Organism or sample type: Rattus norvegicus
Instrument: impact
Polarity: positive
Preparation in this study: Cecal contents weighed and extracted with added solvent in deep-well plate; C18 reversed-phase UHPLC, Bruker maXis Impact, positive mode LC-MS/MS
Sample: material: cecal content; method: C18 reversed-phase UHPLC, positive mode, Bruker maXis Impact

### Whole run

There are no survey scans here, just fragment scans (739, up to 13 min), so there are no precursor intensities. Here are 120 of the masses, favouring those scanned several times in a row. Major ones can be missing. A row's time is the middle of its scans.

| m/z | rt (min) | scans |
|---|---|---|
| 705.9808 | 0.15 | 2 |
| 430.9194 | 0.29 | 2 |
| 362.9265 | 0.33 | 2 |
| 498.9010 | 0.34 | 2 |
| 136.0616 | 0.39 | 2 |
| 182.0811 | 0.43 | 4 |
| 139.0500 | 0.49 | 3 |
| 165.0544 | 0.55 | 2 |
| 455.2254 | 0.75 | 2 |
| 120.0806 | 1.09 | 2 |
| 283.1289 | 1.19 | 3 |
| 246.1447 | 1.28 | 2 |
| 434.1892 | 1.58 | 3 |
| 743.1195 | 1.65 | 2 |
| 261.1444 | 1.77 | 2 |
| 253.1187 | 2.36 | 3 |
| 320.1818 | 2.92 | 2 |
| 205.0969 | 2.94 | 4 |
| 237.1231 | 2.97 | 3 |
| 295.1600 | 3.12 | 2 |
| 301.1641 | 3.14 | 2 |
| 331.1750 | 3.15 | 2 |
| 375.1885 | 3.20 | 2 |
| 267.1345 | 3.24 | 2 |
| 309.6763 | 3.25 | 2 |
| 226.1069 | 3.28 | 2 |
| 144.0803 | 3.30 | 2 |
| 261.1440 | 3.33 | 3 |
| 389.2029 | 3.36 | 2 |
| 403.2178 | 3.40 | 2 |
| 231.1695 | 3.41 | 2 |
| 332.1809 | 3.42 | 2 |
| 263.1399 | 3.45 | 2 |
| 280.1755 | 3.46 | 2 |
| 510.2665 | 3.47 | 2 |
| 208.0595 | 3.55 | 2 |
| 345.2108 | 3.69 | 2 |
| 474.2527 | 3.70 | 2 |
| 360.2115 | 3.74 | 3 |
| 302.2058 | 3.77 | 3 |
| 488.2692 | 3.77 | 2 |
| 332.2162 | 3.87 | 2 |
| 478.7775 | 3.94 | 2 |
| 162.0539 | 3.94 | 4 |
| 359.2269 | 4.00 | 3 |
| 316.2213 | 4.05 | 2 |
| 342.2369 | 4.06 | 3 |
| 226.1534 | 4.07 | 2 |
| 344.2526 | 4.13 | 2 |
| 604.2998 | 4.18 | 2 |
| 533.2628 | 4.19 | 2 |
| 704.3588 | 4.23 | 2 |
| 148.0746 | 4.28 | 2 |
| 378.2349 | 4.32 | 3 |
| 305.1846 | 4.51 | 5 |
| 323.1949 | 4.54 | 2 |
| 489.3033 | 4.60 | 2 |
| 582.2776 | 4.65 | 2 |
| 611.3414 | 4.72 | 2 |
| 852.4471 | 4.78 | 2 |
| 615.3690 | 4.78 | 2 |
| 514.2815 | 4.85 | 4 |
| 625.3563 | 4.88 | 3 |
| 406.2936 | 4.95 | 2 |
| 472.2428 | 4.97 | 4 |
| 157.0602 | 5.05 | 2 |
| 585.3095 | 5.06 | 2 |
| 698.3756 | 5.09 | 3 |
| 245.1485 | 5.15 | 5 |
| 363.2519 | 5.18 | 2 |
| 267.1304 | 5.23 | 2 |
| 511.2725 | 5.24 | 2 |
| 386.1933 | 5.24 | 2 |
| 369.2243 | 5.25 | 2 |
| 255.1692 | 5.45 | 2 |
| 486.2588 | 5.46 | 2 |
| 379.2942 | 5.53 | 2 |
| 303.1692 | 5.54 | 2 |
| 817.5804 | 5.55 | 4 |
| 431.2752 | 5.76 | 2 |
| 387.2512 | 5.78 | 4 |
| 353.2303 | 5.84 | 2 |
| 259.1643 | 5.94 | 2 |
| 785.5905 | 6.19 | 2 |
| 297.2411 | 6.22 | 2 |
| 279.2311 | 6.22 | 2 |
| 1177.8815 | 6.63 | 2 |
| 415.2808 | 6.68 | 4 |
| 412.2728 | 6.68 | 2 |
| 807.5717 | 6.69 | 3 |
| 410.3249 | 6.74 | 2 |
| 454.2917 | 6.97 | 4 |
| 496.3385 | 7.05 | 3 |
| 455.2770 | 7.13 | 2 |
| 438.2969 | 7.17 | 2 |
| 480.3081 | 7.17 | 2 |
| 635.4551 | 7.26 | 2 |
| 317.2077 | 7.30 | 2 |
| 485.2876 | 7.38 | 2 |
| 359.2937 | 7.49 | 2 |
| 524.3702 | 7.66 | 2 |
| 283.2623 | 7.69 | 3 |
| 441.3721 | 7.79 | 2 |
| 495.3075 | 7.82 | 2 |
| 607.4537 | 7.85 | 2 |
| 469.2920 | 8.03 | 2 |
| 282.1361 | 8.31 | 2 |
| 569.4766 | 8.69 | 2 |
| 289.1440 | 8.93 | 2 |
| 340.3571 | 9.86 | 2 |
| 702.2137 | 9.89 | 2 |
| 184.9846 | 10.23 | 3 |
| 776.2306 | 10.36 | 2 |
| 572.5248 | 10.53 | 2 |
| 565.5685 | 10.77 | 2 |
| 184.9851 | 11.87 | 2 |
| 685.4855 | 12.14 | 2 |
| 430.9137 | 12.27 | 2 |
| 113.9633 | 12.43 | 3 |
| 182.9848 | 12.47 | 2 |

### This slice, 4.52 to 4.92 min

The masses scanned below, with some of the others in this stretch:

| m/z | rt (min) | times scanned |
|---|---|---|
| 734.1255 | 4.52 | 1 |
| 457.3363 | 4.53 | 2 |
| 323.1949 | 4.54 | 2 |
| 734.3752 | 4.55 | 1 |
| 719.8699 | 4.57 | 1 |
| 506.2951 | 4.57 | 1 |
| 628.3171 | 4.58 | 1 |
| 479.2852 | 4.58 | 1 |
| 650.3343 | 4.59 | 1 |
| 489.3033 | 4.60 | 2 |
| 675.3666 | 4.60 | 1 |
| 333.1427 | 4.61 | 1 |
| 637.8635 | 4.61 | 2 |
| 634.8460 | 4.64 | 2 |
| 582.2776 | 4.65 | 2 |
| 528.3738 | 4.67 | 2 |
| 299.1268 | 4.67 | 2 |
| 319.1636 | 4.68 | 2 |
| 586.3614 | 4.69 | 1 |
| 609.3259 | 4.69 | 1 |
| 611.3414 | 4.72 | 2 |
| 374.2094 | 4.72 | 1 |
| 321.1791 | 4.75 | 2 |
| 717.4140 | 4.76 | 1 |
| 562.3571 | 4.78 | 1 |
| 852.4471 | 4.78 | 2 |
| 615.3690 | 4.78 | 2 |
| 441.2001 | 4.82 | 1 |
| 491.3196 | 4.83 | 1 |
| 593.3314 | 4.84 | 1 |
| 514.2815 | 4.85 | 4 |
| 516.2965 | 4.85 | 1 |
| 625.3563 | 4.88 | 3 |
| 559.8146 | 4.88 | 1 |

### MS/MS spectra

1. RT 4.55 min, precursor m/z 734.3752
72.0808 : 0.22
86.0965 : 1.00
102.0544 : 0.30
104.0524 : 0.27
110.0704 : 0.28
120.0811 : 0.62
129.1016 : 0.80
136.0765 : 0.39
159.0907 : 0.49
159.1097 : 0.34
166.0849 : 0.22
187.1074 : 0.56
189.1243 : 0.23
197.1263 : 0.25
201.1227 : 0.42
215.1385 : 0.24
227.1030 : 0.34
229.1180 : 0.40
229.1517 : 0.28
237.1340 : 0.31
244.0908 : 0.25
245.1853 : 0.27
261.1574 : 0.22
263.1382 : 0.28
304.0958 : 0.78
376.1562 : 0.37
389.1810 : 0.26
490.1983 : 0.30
Low-mass fragments fit 159.0907 C10H11N2+, 110.0704 C5H8N3+, 102.0544 C4H8NO2+, 86.0965 C5H12N+, 72.0808 C4H10N+. Possible markers: 159.0907 (tryptophan immonium), 110.0704 (histidine immonium), 86.0965 (leucine or isoleucine immonium). No formula scored well. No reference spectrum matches.

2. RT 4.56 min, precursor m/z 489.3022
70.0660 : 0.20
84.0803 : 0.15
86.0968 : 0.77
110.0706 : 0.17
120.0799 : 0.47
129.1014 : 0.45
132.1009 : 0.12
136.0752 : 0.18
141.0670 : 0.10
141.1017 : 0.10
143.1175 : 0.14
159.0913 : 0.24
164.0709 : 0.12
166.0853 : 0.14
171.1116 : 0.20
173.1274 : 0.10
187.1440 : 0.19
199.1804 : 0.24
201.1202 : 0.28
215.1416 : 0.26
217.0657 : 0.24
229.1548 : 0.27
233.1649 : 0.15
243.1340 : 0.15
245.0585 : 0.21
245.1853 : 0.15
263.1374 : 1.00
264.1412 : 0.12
Ion formula probably C26H41N4O5+. A better scan would help confirm this. (p = 0.72).
Fragment ions: 84.0803 = C5H10N+ | 86.0968 = C5H12N+ | 110.0706 = C5H8N3+ | 132.1009 = C6H14NO2+ | 136.0752 = C8H10NO+ | 141.1017 = C7H13N2O+ | 143.1175 = C7H15N2O+ | 159.0913 = C10H11N2+ | 164.0709 = C9H10NO2+ | 166.0853 = C9H12NO2+ | 171.1116 = C8H15N2O2+ | 173.1274 = C8H17N2O2+ | 187.1440 = C9H19N2O2+ | 199.1804 = C11H23N2O+ | 215.1416 = C15H19O+ | 229.1548 = C11H21N2O3+ | 233.1649 = C14H21N2O+ | 243.1340 = C11H19N2O4+ | 245.0585 = C17H9O2+ | 245.1853 = C12H25N2O3+ | 263.1374 = C14H19N2O3+

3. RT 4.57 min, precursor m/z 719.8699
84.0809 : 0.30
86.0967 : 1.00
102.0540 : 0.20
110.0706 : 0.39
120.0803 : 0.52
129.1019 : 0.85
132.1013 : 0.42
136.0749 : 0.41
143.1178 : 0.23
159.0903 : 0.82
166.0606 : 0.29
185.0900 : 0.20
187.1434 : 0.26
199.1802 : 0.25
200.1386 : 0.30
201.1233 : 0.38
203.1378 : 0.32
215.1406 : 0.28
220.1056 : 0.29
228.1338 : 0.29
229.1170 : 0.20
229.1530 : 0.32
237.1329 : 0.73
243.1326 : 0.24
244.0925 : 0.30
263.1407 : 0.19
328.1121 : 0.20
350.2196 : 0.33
Low-mass fragments fit 159.0903 C10H11N2+, 143.1178 C7H15N2O+, 102.0540 C4H8NO2+, 86.0967 C5H12N+, 84.0809 C5H10N+. Possible markers: 159.0903 (tryptophan immonium), 86.0967 (leucine or isoleucine immonium), 84.0809 (lysine or pipecolate immonium). No formula scored well. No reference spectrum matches.

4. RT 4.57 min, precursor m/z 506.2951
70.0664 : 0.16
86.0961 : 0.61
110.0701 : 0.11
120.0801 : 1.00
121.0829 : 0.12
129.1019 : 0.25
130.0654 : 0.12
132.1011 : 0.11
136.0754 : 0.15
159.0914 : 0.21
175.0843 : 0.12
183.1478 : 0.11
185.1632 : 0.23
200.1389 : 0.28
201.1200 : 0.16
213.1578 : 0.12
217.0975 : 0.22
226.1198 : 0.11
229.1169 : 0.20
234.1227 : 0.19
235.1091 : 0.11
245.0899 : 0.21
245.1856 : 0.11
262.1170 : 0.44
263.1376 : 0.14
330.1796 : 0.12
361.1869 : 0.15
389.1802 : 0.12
Ion formula probably C25H40N5O6+. (p = 0.61).
Fragment ions: 86.0961 = C5H12N+ | 110.0701 = C5H8N3+ | 130.0654 = C9H8N+ | 132.1011 = C6H14NO2+ | 136.0754 = C8H10NO+ | 159.0914 = C10H11N2+ | 183.1478 = C10H19N2O+ | 185.1632 = C10H21N2O+ | 200.1389 = C9H18N3O2+ | 217.0975 = C12H13N2O2+ | 229.1169 = C10H17N2O4+ | 234.1227 = C12H16N3O2+ | 235.1091 = C15H13N3+• | 245.1856 = C12H25N2O3+ | 262.1170 = C13H16N3O3+ | 263.1376 = C14H19N2O3+ | 330.1796 = C18H24N3O3+ | 361.1869 = C18H25N4O4+ | 389.1802 = C19H25N4O5+

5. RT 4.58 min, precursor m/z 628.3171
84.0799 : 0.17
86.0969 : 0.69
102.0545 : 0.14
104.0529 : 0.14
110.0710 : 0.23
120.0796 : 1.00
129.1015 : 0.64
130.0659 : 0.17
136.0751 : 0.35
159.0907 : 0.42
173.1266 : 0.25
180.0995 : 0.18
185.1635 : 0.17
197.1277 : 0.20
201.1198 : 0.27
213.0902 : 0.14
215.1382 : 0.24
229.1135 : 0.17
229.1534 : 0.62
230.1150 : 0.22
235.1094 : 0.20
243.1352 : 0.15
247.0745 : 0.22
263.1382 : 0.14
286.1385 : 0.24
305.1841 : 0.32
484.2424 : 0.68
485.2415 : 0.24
Low-mass fragments fit 159.0907 C10H11N2+, 102.0545 C4H8NO2+, 86.0969 C5H12N+, 84.0799 C5H10N+. Possible markers: 159.0907 (tryptophan immonium), 86.0969 (leucine or isoleucine immonium), 84.0799 (lysine or pipecolate immonium). No formula scored well. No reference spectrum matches.

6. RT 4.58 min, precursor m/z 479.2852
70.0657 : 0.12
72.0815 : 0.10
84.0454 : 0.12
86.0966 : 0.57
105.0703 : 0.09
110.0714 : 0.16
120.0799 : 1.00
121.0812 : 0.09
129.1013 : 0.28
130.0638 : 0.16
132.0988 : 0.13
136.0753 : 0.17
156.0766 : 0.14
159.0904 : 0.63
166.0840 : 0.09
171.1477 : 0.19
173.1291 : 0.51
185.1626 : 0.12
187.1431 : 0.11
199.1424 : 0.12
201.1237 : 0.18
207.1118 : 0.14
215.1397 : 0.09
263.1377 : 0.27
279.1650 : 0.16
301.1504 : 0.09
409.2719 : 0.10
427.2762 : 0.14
Low-mass fragments fit 159.0904 C10H11N2+, 105.0703 C8H9+, 86.0966 C5H12N+, 72.0815 C4H10N+, 70.0657 C4H8N+. Possible markers: 159.0904 (tryptophan immonium), 86.0966 (leucine or isoleucine immonium). No formula scored well. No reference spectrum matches.

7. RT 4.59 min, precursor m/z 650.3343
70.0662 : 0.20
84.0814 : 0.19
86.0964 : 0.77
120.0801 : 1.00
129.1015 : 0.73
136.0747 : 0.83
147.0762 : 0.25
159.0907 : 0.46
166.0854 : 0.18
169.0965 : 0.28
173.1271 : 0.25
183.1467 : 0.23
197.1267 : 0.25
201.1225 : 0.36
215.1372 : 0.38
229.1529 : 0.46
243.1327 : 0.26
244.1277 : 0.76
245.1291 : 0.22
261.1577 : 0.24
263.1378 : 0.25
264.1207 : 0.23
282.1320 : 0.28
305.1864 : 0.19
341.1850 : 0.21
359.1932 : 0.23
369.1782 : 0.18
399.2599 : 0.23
Low-mass fragments fit 159.0907 C10H11N2+, 86.0964 C5H12N+, 84.0814 C5H10N+. Possible markers: 159.0907 (tryptophan immonium), 86.0964 (leucine or isoleucine immonium), 84.0814 (lysine or pipecolate immonium). No formula scored well. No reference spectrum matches.

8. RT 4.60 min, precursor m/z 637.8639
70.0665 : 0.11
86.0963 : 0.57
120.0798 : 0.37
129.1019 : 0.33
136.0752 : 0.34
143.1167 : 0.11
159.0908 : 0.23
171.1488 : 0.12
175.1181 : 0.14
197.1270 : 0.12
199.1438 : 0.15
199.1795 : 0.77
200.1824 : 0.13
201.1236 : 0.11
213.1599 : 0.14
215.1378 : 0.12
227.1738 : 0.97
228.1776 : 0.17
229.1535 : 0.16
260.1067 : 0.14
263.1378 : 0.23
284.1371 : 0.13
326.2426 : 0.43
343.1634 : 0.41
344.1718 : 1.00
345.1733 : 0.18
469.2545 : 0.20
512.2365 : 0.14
Low-mass fragments fit 159.0908 C10H11N2+, 86.0963 C5H12N+. Possible markers: 159.0908 (tryptophan immonium), 86.0963 (leucine or isoleucine immonium). No formula scored well. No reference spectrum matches.

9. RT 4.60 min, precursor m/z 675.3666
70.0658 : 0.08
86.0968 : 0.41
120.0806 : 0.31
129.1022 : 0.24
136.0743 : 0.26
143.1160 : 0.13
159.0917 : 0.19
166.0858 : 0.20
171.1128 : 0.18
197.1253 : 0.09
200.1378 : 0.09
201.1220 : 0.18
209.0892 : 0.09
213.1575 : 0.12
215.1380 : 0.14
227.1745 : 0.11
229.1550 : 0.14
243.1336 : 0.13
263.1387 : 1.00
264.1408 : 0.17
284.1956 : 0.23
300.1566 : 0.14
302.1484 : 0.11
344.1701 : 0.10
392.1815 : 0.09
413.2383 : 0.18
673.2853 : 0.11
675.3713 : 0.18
Low-mass fragments fit 86.0968 C5H12N+, 70.0658 C4H8N+. Possible markers: 86.0968 (leucine or isoleucine immonium). No formula scored well. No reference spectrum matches.

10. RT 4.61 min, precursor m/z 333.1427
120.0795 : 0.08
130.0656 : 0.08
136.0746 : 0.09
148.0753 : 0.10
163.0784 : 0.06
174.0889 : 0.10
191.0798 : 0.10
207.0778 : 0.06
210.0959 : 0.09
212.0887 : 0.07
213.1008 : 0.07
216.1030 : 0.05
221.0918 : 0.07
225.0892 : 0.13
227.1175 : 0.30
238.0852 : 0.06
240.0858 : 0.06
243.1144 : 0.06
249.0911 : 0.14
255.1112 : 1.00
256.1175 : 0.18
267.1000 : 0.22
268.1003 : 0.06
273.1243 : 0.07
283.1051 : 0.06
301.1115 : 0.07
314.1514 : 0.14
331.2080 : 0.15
Low-mass fragments fit 130.0656 C9H8N+. Tentative formulas, best first: C17H21N2O5+, score 0.40. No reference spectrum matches.

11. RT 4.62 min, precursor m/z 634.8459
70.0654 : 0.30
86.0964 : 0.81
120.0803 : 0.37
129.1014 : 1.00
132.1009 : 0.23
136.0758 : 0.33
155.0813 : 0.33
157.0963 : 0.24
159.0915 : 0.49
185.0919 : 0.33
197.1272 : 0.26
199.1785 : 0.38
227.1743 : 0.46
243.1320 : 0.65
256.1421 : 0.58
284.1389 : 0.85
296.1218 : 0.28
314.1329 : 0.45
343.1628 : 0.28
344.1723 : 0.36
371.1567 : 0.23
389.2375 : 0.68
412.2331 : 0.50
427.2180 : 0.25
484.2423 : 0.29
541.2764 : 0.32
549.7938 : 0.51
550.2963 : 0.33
Low-mass fragments fit 136.0758 C8H10NO+, 86.0964 C5H12N+, 70.0654 C4H8N+. Possible markers: 136.0758 (tyrosine immonium), 86.0964 (leucine or isoleucine immonium), 70.0654 (proline immonium). No formula scored well. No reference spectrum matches.

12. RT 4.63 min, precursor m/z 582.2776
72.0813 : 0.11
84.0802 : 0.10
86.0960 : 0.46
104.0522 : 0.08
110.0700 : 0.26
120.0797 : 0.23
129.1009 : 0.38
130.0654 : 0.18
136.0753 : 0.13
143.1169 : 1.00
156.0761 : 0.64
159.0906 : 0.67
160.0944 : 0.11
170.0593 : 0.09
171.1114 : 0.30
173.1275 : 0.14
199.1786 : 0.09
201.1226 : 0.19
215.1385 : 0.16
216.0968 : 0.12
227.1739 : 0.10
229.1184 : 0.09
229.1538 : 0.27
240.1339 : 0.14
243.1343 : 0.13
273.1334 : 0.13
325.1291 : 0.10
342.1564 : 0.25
Low-mass fragments fit 159.0906 C10H11N2+, 130.0654 C9H8N+, 86.0960 C5H12N+, 84.0802 C5H10N+, 72.0813 C4H10N+. Possible markers: 159.0906 (tryptophan immonium), 130.0654 (indole methylene), 86.0960 (leucine or isoleucine immonium). No formula scored well. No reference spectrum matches.

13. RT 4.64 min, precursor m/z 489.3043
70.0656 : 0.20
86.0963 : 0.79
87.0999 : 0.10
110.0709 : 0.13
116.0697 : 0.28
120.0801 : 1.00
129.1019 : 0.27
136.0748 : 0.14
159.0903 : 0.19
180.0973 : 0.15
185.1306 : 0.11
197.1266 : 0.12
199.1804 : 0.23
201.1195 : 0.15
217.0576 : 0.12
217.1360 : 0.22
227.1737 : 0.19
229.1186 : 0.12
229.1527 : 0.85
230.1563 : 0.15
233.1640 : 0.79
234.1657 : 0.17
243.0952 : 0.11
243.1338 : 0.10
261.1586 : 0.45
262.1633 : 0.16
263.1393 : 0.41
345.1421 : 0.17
Ion formula probably C26H41N4O5+. (p = 0.59).
Fragment ions: 70.0656 = C4H8N+ | 86.0963 = C5H12N+ | 110.0709 = C5H8N3+ | 116.0697 = C5H10NO2+ | 136.0748 = C8H10NO+ | 159.0903 = C10H11N2+ | 180.0973 = C5H14N3O4+ | 185.1306 = C14H17+ | 197.1266 = C10H17N2O2+ | 199.1804 = C11H23N2O+ | 227.1737 = C12H23N2O2+ | 229.1186 = C10H17N2O4+ | 229.1527 = C11H21N2O3+ | 233.1640 = C14H21N2O+ | 243.0952 = C10H15N2O5+ | 243.1338 = C11H19N2O4+ | 261.1586 = C15H21N2O2+ | 263.1393 = C14H19N2O3+ | 345.1421 = C18H21N2O5+

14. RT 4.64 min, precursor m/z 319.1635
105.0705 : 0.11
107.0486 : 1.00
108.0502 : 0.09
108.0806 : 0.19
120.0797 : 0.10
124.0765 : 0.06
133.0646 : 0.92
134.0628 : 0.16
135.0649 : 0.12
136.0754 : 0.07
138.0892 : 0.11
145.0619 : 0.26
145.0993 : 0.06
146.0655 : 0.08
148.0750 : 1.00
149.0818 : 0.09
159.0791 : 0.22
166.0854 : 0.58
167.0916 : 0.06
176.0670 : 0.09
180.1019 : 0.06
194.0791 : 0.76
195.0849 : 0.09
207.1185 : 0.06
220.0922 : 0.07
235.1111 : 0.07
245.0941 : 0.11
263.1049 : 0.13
Ion formula probably C17H23N2O4+. (p = 0.54).
Possible structures for C17H22N2O4 [M+H]+ (probability): Phomamide, CC(C)=CCOc1ccc(CC2NC(=O)C(CO)NC2=O)cc1 0.12 | other 0.88
Fragment ions: 105.0705 = C8H9+ | 107.0486 = C7H7O+ | 108.0806 = C7H10N+ | 133.0646 = C9H9O+ | 135.0649 = C5H11O4+ | 136.0754 = C8H10NO+ | 148.0750 = C9H10NO+ | 159.0791 = C11H11O+ | 166.0854 = C9H12NO2+ | 180.1019 = C10H14NO2+

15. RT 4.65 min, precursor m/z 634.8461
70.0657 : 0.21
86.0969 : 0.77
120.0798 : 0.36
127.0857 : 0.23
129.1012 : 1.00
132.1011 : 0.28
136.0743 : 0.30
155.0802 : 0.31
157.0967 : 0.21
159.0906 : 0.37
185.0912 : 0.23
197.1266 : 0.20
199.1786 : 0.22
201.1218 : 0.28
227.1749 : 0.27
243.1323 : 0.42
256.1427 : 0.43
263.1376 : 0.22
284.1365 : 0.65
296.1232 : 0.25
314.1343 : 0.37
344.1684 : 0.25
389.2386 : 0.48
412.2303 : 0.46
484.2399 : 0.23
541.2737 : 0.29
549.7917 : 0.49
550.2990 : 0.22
Low-mass fragments fit 159.0906 C10H11N2+, 86.0969 C5H12N+, 70.0657 C4H8N+. Possible markers: 159.0906 (tryptophan immonium), 86.0969 (leucine or isoleucine immonium), 70.0657 (proline immonium). No formula scored well. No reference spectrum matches.

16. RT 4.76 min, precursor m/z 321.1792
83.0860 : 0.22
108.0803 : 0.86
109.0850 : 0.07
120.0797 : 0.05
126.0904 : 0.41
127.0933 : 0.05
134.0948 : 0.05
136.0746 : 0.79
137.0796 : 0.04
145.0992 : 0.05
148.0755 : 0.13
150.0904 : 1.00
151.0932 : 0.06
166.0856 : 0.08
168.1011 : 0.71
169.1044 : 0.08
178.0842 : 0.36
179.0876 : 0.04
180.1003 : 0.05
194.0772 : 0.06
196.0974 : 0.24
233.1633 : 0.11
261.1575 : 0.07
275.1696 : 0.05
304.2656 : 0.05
Ion C17H25N2O4+, likely [M+H]+ of C17H24N2O4; structure open. (p = 0.89).
Fragment ions: 83.0860 = C6H11+ | 108.0803 = C7H10N+ | 126.0904 = C7H12NO+ | 136.0746 = C8H10NO+ | 148.0755 = C9H10NO+ | 150.0904 = C9H12NO+ | 166.0856 = C9H12NO2+ | 168.1011 = C9H14NO2+ | 180.1003 = C10H14NO2+ | 233.1633 = C14H21N2O+ (C3H4O3 lost) | 261.1575 = C15H21N2O2+ (C2H4O2 lost)

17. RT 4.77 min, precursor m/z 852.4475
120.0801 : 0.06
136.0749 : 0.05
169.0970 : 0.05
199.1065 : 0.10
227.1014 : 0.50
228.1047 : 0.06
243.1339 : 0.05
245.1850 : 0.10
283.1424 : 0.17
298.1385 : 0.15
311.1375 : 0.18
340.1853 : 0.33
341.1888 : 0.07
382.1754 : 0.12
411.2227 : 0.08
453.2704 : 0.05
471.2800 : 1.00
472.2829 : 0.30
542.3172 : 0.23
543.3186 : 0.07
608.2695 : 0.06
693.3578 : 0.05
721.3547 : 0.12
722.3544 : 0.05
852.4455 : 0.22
Ion formula probably C43H62N7O11+. (p = 0.69).
Fragment ions: 136.0749 = C8H10NO+ | 169.0970 = C8H13N2O2+ | 199.1065 = C9H15N2O3+ | 227.1014 = C10H15N2O4+ | 245.1850 = C12H25N2O3+ | 283.1424 = C17H19N2O2+ | 311.1375 = C18H19N2O3+ | 608.2695 = C31H38N5O8+ | 852.4455 = precursor

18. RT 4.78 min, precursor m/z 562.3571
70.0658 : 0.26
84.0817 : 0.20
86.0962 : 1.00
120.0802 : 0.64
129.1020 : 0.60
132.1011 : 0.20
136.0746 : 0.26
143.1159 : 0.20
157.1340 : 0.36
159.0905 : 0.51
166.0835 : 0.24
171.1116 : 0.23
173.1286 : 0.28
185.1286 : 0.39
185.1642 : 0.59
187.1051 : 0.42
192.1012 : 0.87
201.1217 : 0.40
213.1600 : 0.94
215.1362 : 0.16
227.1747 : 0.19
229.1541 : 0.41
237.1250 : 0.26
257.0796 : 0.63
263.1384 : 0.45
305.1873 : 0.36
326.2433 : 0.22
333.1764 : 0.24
Ion C29H48N5O6+, likely [M+H]+ of C29H47N5O6; structure open. (p = 0.91). Likely class: Polypeptides. A better scan would help confirm this.
Fragment ions: 70.0658 = C4H8N+ | 86.0962 = C5H12N+ | 132.1011 = C6H14NO2+ | 136.0746 = C8H10NO+ | 157.1340 = C8H17N2O+ | 159.0905 = C10H11N2+ | 171.1116 = C8H15N2O2+ | 173.1286 = C8H17N2O2+ | 185.1286 = C9H17N2O2+ | 185.1642 = C10H21N2O+ | 192.1012 = C11H14NO2+ | 201.1217 = C9H17N2O3+ | 213.1600 = C11H21N2O2+ | 227.1747 = C12H23N2O2+ | 229.1541 = C11H21N2O3+ | 263.1384 = C14H19N2O3+ | 326.2433 = C17H32N3O3+ | 333.1764 = C13H25N4O6+

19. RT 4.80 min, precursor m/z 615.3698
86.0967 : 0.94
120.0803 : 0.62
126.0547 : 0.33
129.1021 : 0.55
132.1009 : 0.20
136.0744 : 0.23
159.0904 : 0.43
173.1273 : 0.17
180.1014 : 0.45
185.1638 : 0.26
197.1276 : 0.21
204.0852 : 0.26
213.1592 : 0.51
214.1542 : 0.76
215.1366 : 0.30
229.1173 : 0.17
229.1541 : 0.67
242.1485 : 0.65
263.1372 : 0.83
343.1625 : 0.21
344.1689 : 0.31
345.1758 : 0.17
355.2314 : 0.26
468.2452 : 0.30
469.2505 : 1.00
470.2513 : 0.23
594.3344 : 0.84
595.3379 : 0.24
Low-mass fragments fit 159.0904 C10H11N2+, 86.0967 C5H12N+. Possible markers: 159.0904 (tryptophan immonium), 86.0967 (leucine or isoleucine immonium). No formula scored well. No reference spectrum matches.

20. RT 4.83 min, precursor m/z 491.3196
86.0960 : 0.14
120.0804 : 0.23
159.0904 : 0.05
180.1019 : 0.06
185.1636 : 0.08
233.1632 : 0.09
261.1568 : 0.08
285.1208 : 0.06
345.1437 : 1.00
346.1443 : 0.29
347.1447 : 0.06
Ion formula probably C26H43N4O5+. A better scan would help confirm this. Some main peaks are unassigned, so the spectrum may be mixed.

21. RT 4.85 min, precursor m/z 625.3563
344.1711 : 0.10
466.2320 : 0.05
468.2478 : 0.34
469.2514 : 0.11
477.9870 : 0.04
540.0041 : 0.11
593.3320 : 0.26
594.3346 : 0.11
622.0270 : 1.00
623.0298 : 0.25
The ion is C34H49N4O7+. A better scan would help confirm this. Some main peaks are unassigned, so the spectrum may be mixed.

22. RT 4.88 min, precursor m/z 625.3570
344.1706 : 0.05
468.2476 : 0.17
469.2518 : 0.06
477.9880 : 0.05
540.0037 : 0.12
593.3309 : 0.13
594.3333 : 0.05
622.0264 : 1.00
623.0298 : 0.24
The ion is C34H49N4O7+. A better scan would help confirm this. Some main peaks are unassigned, so the spectrum may be mixed.

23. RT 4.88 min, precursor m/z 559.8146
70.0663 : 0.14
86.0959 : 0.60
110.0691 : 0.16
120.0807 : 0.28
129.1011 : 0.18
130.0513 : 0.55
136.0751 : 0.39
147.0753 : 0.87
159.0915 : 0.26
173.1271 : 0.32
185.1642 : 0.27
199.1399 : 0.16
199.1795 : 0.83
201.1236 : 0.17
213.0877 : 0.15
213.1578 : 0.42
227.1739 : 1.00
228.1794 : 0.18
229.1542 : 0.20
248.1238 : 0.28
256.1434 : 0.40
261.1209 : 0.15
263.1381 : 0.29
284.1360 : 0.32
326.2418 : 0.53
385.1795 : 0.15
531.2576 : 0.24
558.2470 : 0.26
Low-mass fragments fit 147.0753 C5H11N2O3+, 86.0959 C5H12N+. Possible markers: 86.0959 (leucine or isoleucine immonium). No formula scored well. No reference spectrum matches.

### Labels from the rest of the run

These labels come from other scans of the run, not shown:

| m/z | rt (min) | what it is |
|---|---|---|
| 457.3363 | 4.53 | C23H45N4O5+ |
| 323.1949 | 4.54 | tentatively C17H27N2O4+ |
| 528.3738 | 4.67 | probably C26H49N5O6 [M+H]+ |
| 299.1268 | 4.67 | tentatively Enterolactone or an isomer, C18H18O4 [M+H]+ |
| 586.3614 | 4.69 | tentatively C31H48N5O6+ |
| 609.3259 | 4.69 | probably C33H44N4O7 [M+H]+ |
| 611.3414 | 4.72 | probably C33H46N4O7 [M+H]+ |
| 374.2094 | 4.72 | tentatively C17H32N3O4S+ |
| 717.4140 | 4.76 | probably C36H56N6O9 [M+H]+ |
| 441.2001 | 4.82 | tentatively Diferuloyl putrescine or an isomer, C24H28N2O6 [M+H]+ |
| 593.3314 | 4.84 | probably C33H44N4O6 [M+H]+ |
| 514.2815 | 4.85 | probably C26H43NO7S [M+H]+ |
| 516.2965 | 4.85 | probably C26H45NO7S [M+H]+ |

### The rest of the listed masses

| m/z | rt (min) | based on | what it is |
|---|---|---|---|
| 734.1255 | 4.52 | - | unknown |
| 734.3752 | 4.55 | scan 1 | unknown |
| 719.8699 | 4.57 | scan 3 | unknown |
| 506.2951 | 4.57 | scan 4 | tentatively C25H40N5O6+ |
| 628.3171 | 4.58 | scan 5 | unknown |
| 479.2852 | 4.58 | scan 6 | unknown |
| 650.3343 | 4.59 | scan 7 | unknown |
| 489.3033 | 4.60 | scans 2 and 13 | tentatively C26H41N4O5+ |
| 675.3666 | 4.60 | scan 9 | unknown |
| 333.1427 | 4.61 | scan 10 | unknown |
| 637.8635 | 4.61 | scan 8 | unknown |
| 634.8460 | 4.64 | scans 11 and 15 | unknown |
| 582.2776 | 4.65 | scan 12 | unknown |
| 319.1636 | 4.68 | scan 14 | tentatively C17H23N2O4+ |
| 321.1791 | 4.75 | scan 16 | probably C17H24N2O4 [M+H]+ |
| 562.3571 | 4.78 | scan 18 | probably C29H47N5O6 [M+H]+ |
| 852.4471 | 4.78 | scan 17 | tentatively C43H62N7O11+ |
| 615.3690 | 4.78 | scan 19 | unknown |
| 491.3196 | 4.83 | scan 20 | tentatively C26H43N4O5+ (the spectrum may be mixed) |
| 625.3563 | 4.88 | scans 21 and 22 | probably C34H49N4O7+ (the spectrum may be mixed) |
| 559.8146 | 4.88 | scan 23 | unknown |